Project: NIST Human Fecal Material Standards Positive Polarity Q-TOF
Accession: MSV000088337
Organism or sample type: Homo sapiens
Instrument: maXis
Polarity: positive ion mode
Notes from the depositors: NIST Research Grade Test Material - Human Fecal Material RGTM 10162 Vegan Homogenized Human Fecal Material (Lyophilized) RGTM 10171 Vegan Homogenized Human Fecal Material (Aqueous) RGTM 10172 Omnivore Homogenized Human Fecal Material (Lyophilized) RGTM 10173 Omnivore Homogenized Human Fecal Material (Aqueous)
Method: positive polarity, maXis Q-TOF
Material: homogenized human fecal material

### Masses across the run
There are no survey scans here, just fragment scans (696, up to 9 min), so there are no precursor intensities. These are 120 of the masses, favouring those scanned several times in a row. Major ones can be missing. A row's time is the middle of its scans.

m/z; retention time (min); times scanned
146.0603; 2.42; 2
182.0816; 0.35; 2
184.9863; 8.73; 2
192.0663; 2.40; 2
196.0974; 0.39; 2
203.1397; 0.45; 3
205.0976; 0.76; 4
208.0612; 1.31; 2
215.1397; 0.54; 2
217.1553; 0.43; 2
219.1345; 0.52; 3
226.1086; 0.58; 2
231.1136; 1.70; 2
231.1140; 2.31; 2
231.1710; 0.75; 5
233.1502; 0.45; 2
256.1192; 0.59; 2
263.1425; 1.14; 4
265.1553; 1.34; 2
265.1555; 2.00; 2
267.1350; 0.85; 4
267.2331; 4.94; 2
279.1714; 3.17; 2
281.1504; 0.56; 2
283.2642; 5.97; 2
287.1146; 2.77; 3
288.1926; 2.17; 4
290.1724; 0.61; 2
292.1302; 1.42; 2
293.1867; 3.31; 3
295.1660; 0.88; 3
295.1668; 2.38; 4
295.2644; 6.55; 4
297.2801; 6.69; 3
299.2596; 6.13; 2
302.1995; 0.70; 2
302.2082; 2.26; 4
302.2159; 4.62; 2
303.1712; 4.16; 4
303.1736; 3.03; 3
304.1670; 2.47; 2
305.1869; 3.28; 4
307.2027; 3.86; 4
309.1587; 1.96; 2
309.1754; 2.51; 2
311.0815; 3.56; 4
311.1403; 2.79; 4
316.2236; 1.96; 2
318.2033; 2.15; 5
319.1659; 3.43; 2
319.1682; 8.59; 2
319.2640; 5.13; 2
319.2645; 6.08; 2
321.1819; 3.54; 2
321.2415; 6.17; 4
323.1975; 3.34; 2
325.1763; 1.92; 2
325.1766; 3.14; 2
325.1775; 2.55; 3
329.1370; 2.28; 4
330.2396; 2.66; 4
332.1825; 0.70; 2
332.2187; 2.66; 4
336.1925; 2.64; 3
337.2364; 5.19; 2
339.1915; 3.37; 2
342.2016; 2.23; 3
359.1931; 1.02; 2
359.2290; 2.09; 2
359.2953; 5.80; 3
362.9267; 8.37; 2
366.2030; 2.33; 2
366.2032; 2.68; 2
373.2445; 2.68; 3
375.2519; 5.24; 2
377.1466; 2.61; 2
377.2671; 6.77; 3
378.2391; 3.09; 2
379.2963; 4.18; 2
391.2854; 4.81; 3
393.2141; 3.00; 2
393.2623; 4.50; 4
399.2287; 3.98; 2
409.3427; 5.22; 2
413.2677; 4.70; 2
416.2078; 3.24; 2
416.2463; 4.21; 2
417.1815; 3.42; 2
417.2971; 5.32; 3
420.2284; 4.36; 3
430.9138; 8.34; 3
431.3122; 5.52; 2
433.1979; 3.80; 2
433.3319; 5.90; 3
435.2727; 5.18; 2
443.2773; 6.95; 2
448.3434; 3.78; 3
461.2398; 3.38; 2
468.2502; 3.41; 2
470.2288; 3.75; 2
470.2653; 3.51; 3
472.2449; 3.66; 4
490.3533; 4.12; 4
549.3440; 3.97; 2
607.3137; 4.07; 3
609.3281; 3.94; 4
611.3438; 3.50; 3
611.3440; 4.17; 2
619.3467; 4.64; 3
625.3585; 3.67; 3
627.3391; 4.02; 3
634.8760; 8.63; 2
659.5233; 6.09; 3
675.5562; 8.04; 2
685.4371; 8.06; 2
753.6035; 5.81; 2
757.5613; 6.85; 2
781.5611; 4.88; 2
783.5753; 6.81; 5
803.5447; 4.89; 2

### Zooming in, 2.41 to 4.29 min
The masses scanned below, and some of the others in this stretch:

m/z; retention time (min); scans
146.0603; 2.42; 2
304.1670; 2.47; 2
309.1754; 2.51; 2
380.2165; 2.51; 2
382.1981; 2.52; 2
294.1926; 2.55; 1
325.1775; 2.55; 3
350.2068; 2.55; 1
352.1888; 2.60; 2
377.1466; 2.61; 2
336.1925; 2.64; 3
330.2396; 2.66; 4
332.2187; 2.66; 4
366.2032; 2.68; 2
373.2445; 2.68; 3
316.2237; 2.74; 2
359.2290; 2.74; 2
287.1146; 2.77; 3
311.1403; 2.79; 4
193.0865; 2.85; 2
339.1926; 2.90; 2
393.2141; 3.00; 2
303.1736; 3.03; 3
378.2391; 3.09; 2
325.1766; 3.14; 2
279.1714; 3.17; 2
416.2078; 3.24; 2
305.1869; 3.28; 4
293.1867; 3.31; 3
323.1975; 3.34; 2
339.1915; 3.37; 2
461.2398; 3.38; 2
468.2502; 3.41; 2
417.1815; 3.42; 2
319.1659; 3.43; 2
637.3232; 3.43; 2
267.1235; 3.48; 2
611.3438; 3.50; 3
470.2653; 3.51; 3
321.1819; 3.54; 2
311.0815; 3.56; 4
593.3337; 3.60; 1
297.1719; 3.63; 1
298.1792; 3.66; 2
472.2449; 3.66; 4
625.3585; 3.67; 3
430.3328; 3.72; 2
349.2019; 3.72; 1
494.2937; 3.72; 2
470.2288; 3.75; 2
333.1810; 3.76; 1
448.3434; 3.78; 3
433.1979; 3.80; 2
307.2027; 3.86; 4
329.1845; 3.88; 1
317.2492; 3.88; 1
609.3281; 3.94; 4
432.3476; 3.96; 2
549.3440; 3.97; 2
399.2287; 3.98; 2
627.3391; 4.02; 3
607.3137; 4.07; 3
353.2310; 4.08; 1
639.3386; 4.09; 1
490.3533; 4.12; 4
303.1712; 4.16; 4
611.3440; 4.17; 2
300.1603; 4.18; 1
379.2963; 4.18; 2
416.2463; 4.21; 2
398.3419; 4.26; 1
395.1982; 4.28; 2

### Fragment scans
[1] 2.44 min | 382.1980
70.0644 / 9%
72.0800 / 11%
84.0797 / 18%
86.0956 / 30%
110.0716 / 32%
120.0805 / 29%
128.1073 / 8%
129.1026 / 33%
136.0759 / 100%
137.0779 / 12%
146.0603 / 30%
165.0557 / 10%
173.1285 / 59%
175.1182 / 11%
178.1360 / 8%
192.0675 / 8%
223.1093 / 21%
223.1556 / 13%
Peaks explained: 173.1285 C8H17N2O2+, 146.0603 C9H8NO+, 136.0759 C8H10NO+, 129.1026 C6H13N2O+, 110.0716 C5H8N3+, 86.0956 C5H12N+. Tentatively Leu-Tyr-Ser, CC(C)CC(N)C(=O)NC(Cc1ccc(O)cc1)C(=O)NC(CO)C(=O)O or a related isomer (C18H27N3O6, [M+H]+). (p = 0.51)

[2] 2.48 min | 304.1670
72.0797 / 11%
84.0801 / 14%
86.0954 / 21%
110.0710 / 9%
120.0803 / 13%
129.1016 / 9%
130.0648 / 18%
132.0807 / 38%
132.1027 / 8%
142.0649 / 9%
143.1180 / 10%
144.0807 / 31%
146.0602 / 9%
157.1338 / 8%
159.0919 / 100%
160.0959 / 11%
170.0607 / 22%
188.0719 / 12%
Assigned ions: 159.0919 C10H11N2+, 144.0807 C10H10N+, 132.0807 C9H10N+. Likely tryptophylvaline, CC(C)C(NC(=O)C(N)Cc1c[nH]c2ccccc12)C(=O)O or a close isomer (C16H21N3O3, [M+H]+). (p = 0.72)

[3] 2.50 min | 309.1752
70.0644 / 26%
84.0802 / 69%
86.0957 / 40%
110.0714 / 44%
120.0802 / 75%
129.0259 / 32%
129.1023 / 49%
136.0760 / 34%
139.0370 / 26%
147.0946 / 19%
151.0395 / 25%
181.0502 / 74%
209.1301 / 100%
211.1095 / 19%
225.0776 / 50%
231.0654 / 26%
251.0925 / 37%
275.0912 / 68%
Low-mass fragments fit 136.0760 C8H10NO+, 86.0957 C5H12N+, 84.0802 C5H10N+, 70.0644 C4H8N+. No formula scored well. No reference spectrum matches.

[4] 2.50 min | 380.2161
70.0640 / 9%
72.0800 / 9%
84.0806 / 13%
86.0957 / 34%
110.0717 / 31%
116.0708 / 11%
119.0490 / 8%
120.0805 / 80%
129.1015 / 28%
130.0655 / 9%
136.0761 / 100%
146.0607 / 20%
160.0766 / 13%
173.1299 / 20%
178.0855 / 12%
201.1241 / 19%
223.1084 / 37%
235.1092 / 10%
Assigned product ions: 223.1084 C11H15N2O3+, 136.0761 C8H10NO+, 86.0957 C5H12N+. Tentatively Leu-Thr-Phe, CC(C)CC(N)C(=O)NC(C(=O)NC(Cc1ccccc1)C(=O)O)C(C)O or a related isomer (C19H29N3O5, [M+H]+). (p = 0.50)

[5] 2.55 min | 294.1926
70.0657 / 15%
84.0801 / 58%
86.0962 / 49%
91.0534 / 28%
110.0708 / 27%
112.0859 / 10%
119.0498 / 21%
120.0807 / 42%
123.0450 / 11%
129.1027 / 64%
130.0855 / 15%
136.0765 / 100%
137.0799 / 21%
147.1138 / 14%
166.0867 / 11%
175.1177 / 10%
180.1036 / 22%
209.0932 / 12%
Low-mass fragments fit 129.1027 C6H13N2O+, 110.0708 C5H8N3+, 91.0534 C7H7+, 86.0962 C5H12N+, 84.0801 C5H10N+. No formula scored well. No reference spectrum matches.

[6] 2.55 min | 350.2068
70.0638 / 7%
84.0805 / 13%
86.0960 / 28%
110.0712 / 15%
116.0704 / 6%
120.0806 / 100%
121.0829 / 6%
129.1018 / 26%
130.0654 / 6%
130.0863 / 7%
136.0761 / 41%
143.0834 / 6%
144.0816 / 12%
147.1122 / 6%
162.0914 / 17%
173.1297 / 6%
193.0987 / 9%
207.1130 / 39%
Assigned product ions: 207.1130 C11H15N2O2+, 136.0761 C8H10NO+, 129.1018 C6H13N2O+, 86.0960 C5H12N+. Tentative composition C18H28N3O4+. (p = 0.61)

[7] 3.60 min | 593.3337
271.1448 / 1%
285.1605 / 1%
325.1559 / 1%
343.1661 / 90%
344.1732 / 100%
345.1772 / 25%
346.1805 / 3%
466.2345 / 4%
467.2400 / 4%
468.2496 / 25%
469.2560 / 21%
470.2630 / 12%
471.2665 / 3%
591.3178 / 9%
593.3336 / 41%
Assigned product ions: 470.2630 C26H36N3O5+, 469.2560 C28H37O6+, 468.2496 C26H34N3O5+, 343.1661 C19H23N2O4+. Ion C33H45N4O6+, likely [M+H]+ of C33H44N4O6; structure open. (p = 0.88).
Candidates for C33H44N4O6 [M+H]+, with the chance of each:
CCC1=C(C)C(=O)NC1CC1=NC(=Cc2[nH]c(CC3NC(=O)C(CC)C3C)c(C)c2CCC(=O)O)C(CCC(=O)O)=C1C (in silico): 12%
CCC=C(C)C(Cc1[nH]c(C=C2N=C(CC3NC(=O)C(C)=C3CC)C(C)=C2CCC(=O)O)c(CCC(=O)O)c1C)NC=O: 4%
not listed: 84%

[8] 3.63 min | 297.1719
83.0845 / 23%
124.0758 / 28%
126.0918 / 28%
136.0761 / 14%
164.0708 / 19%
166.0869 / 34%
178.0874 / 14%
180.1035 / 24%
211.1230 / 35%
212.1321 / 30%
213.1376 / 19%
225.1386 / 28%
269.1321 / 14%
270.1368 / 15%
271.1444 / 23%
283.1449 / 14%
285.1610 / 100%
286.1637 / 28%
Low-mass fragments fit 136.0761 C8H10NO+, 126.0918 C7H12NO+, 124.0758 C7H10NO+, 83.0845 C6H11+. No formula scored well. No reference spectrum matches.

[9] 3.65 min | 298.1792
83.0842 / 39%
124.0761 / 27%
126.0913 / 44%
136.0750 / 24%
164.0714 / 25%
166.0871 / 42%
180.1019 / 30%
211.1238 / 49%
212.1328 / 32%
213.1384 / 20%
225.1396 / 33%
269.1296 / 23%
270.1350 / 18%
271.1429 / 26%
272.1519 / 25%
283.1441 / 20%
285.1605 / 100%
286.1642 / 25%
Low-mass fragments fit 124.0761 C7H10NO+. No formula scored well. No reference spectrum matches.

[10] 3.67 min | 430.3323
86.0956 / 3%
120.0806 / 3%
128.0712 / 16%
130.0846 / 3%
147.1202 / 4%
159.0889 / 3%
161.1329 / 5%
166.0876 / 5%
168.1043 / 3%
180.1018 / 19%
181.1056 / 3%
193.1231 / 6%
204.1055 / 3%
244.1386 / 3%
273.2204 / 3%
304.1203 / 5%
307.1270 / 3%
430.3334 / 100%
Tentative composition C27H44NO3+.

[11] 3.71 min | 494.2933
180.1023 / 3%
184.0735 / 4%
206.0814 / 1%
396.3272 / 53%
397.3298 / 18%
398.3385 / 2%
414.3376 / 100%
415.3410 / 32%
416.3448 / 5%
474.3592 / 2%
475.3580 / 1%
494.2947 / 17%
Assigned product ions: 414.3376 C27H44NO2+, 396.3272 C27H42NO+. Ion C27H44NO5S+, likely [M+H]+ of C27H43NO5S; structure open. (p = 0.81)

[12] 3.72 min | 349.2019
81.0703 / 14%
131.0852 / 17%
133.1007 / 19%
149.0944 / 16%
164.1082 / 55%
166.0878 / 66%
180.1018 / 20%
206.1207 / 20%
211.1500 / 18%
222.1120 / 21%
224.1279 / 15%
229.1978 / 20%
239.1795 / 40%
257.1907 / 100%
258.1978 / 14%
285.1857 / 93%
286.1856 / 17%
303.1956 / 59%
Precursor loses CH2O2 to 303.1956, CH2O2 + H2O to 285.1857. Assigned ions: 303.1956 C19H27O3+, 285.1857 C19H25O2+, 257.1907 C18H25O+, 239.1795 C18H23+. Ion C20H29O5+, likely [M+H]+ of C20H28O5; structure open. (p = 0.88).
Candidates for C20H28O5 [M+H]+, with the chance of each:
Gibberellin A53, C=C1CC23CC1(O)CCC2C1(C)CCCC(C)(C(=O)O)C1C3C(=O)O: 10%
C=C1CC23CC1CCC2C1(CO)CCCC(C)(C(=O)O)C1C3C(=O)O: 4%
Gibberellin A14, C=C1CC23CC1CCC2C1(C)CCC(O)C(C)(C(=O)O)C1C3C(=O)O: 3%
not listed: 83%

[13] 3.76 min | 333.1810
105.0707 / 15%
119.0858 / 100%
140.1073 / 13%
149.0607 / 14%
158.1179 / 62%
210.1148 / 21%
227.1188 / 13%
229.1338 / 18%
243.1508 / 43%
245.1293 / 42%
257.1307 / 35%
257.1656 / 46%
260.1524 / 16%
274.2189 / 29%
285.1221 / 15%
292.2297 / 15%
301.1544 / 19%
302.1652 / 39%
Reads as calcium adduct ion (CaC14H31NO5+). (p = 0.55)

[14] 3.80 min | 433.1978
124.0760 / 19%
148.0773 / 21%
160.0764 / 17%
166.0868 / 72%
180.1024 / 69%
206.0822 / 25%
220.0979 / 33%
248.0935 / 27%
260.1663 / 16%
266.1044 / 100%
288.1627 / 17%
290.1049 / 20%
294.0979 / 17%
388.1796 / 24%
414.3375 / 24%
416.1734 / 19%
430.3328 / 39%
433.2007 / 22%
Low-mass fragments fit 166.0868 C9H12NO2+, 124.0760 C7H10NO+. No formula scored well. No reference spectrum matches.

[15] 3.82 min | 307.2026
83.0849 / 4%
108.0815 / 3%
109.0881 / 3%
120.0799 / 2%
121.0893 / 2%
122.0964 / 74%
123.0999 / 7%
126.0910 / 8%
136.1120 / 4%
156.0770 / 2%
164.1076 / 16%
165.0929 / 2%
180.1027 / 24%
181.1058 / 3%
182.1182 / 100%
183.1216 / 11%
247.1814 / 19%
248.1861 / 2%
Precursor loses C2H4O2 to 247.1814. Fragments: 247.1814 C15H23N2O+, 182.1182 C10H16NO2+, 180.1027 C10H14NO2+, 122.0964 C8H12N+. Tentative composition C17H27N2O3+. (p = 0.51)

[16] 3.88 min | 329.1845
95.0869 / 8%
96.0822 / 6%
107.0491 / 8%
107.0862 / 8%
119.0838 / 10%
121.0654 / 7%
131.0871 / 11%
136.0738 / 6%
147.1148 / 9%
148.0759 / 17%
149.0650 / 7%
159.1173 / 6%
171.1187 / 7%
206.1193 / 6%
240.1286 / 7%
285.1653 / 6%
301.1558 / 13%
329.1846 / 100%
Tentative composition C17H26N2NaO3+. A better scan would help confirm this.

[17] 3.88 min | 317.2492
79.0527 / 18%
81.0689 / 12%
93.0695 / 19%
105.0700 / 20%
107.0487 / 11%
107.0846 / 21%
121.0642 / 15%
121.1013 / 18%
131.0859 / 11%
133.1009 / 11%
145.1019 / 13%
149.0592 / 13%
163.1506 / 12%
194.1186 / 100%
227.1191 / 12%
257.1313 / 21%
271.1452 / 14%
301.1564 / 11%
Tentative composition C21H33O2+. Some main peaks are unassigned, so the spectrum may be mixed.

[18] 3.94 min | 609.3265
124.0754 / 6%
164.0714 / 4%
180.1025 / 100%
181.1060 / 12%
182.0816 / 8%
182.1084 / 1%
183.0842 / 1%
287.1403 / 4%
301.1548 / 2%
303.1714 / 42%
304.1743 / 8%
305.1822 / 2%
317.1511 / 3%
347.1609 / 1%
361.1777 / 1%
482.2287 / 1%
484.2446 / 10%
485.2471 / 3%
Assigned product ions: 303.1714 C17H23N2O3+, 180.1025 C10H14NO2+. Ion C33H45N4O7+, likely [M+H]+ of C33H44N4O7; structure open. (p = 0.87)

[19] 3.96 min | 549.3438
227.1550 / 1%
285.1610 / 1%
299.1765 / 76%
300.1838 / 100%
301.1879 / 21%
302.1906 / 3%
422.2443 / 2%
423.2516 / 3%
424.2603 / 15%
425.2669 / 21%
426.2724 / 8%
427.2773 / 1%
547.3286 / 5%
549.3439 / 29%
Ion C32H45N4O4+, likely [M+H]+ of C32H44N4O4; structure open. (p = 0.86) Class: Tetrapyrroles and derivatives. A better scan would help confirm this.

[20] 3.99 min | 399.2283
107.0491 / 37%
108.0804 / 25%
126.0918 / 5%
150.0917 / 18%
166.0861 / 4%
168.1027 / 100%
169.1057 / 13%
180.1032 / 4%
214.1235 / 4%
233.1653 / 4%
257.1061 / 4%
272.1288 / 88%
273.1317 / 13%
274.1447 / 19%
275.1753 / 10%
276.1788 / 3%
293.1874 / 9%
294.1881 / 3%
Ion C23H31N2O4+, likely [M+H]+ of C23H30N2O4; structure open. A better scan would help confirm this. (p = 0.79)

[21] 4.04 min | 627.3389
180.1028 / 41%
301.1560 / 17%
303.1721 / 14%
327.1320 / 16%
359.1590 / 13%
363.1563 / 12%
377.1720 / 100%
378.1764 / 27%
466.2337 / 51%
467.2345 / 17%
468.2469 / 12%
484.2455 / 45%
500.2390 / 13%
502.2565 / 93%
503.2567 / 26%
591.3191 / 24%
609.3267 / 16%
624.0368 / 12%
Precursor loses H2O to 609.3267. Fragment formulas: 591.3191 C33H43N4O6+, 503.2567 C30H35N2O5+, 466.2337 C26H32N3O5+, 180.1028 C10H14NO2+. Ion C33H47N4O8+, likely [M+H]+ of C33H46N4O8; structure open. (p = 0.76) Class: Tetrapyrroles and derivatives.

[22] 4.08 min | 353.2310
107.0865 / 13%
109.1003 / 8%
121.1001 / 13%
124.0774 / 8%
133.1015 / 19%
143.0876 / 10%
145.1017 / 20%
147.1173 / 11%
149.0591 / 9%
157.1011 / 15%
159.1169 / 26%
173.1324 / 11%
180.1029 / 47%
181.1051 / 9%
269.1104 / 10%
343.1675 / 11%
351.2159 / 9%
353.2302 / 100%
Low-mass fragments fit 173.1324 C13H17+, 159.1169 C12H15+, 157.1011 C12H13+, 145.1017 C11H13+, 133.1015 C10H13+. No formula scored well. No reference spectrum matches.

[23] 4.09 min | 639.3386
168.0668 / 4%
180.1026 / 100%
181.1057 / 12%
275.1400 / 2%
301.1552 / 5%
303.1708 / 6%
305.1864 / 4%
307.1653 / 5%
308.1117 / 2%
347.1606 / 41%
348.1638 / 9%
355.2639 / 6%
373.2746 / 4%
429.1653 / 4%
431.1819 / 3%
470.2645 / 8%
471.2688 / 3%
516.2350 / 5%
Peaks explained: 470.2645 C26H36N3O5+, 347.1606 C18H23N2O5+, 303.1708 C17H23N2O3+, 180.1026 C10H14NO2+. Ion C34H47N4O8+, likely [M+H]+ of C34H46N4O8; structure open. (p = 0.74)

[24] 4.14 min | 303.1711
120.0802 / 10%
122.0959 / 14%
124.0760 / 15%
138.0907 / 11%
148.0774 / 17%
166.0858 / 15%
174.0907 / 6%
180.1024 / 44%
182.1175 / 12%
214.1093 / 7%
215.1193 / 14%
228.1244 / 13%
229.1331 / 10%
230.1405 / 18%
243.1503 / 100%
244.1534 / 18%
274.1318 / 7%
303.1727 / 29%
Precursor loses C2H4O2 to 243.1503. Assigned product ions: 243.1503 C15H19N2O+, 180.1024 C10H14NO2+, 166.0858 C9H12NO2+. Tentatively CCC1=C(C)C(=O)NC1=Cc1[nH]c(C)c(CCC(=O)O)c1C or a related isomer (C17H22N2O3, [M+H]+). (p = 0.51).
Candidates for C17H22N2O3 [M+H]+, with the chance of each:
CCC1=C(C)C(=O)NC1=Cc1[nH]c(C)c(CCC(=O)O)c1C: 29%
CCC1=C(CC)C(=Cc2[nH]cc(CCC(=O)O)c2C)NC1=O: 5%
CCC1=C(C)C(=O)NC1=Cc1cc(C)c(CCCC(=O)O)[nH]1: 4%
not listed: 62%

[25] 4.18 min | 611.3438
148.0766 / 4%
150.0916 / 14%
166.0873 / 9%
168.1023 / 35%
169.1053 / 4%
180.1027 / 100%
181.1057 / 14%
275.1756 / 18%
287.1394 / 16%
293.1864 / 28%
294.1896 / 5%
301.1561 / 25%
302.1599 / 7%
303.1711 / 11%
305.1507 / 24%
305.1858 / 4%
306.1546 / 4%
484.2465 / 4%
Assigned product ions: 293.1864 C16H25N2O3+, 180.1027 C10H14NO2+, 168.1023 C9H14NO2+. Ion C33H47N4O7+, likely [M+H]+ of C33H46N4O7; structure open. (p = 0.90)

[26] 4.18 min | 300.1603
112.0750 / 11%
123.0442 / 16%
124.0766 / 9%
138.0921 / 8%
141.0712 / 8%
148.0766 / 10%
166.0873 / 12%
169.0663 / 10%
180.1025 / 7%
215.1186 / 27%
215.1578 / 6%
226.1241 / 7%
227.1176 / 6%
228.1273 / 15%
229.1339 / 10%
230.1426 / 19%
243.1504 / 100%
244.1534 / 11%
Low-mass fragments fit 138.0921 C8H12NO+, 124.0766 C7H10NO+, 123.0442 C7H7O2+. No formula scored well. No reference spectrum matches.

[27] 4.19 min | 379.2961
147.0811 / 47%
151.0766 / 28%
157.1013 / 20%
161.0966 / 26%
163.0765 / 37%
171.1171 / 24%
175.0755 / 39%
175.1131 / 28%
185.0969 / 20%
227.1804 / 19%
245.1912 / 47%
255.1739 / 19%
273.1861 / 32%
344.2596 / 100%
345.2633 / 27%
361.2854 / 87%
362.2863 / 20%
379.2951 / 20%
Precursor loses H2O to 361.2854. Tentative composition C22H39N2O3+. (p = 0.54)

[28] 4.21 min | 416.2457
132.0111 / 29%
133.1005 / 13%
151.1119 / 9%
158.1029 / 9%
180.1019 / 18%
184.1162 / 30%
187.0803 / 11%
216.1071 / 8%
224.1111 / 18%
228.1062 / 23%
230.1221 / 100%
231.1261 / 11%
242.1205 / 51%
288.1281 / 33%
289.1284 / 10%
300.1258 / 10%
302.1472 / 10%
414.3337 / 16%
Low-mass fragments fit 151.1119 C10H15O+, 133.1005 C10H13+. No formula scored well. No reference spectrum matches.

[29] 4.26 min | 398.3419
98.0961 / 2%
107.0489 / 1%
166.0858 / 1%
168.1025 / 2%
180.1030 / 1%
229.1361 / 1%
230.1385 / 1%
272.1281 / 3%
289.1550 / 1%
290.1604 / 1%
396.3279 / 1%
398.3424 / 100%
Tentative composition C27H44NO+. A better scan would help confirm this.

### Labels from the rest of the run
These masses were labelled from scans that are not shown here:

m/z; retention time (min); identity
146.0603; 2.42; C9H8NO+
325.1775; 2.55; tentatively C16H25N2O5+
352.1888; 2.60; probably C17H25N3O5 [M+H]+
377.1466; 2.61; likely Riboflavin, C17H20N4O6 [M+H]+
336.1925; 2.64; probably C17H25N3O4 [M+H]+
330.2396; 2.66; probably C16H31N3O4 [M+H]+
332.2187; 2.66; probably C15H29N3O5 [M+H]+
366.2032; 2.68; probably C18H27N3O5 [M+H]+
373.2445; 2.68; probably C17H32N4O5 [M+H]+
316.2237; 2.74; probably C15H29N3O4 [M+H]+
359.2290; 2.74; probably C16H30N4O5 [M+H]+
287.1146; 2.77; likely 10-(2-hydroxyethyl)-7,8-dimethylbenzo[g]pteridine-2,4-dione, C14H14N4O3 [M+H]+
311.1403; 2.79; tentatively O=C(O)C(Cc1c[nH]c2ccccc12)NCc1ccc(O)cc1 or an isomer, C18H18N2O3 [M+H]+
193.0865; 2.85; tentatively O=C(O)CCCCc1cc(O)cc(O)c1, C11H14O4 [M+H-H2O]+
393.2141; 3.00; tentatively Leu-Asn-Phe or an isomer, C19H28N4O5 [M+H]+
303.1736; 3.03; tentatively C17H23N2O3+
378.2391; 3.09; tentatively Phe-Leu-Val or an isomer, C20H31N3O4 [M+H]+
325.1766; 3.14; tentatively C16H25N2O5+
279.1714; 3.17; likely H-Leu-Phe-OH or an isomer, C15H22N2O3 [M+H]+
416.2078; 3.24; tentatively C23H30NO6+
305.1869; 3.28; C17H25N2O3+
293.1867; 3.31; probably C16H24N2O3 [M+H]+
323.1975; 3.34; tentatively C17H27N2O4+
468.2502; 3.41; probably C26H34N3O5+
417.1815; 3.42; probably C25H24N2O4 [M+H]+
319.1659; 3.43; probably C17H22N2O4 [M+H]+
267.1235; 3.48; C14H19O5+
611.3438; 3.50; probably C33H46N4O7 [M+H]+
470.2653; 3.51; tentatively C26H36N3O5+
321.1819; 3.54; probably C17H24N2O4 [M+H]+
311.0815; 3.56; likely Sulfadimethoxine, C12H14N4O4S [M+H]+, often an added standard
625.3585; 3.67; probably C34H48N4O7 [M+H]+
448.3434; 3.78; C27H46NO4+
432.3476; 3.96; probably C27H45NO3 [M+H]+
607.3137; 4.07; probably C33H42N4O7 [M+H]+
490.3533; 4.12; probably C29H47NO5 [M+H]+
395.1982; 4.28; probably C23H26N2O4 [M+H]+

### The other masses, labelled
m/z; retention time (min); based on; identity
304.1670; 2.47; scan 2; likely tryptophylvaline or an isomer, C16H21N3O3 [M+H]+
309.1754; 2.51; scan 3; no label
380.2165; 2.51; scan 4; tentatively Leu-Thr-Phe or an isomer, C19H29N3O5 [M+H]+
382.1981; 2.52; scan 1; tentatively Leu-Tyr-Ser or an isomer, C18H27N3O6 [M+H]+
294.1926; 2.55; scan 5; no label
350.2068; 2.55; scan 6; tentatively C18H28N3O4+
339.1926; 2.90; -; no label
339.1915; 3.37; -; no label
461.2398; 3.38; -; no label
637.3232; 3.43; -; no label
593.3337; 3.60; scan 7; probably C33H44N4O6 [M+H]+
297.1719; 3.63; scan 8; no label
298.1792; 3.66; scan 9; no label
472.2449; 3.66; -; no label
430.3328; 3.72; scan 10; tentatively C27H44NO3+
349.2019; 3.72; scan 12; probably C20H28O5 [M+H]+
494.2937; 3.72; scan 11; probably C27H43NO5S [M+H]+
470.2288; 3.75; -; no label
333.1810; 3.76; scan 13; probably a calcium adduct ion
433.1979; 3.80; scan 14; no label
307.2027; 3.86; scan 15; tentatively C17H27N2O3+
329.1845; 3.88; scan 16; tentatively C17H26N2NaO3+
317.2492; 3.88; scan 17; tentatively C21H33O2+ (the spectrum may be mixed)
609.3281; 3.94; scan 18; probably C33H44N4O7 [M+H]+
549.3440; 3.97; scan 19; probably C32H44N4O4 [M+H]+
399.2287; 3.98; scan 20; probably C23H30N2O4 [M+H]+
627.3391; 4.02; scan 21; probably C33H46N4O8 [M+H]+
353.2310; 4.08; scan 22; no label
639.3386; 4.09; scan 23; probably C34H46N4O8 [M+H]+
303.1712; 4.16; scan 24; tentatively CCC1=C(C)C(=O)NC1=Cc1[nH]c(C)c(CCC(=O)O)c1C or an isomer, C17H22N2O3 [M+H]+
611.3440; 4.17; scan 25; probably C33H46N4O7 [M+H]+
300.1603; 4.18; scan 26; no label
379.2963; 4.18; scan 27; tentatively C22H39N2O3+
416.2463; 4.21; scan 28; no label
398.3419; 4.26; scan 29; tentatively C27H44NO+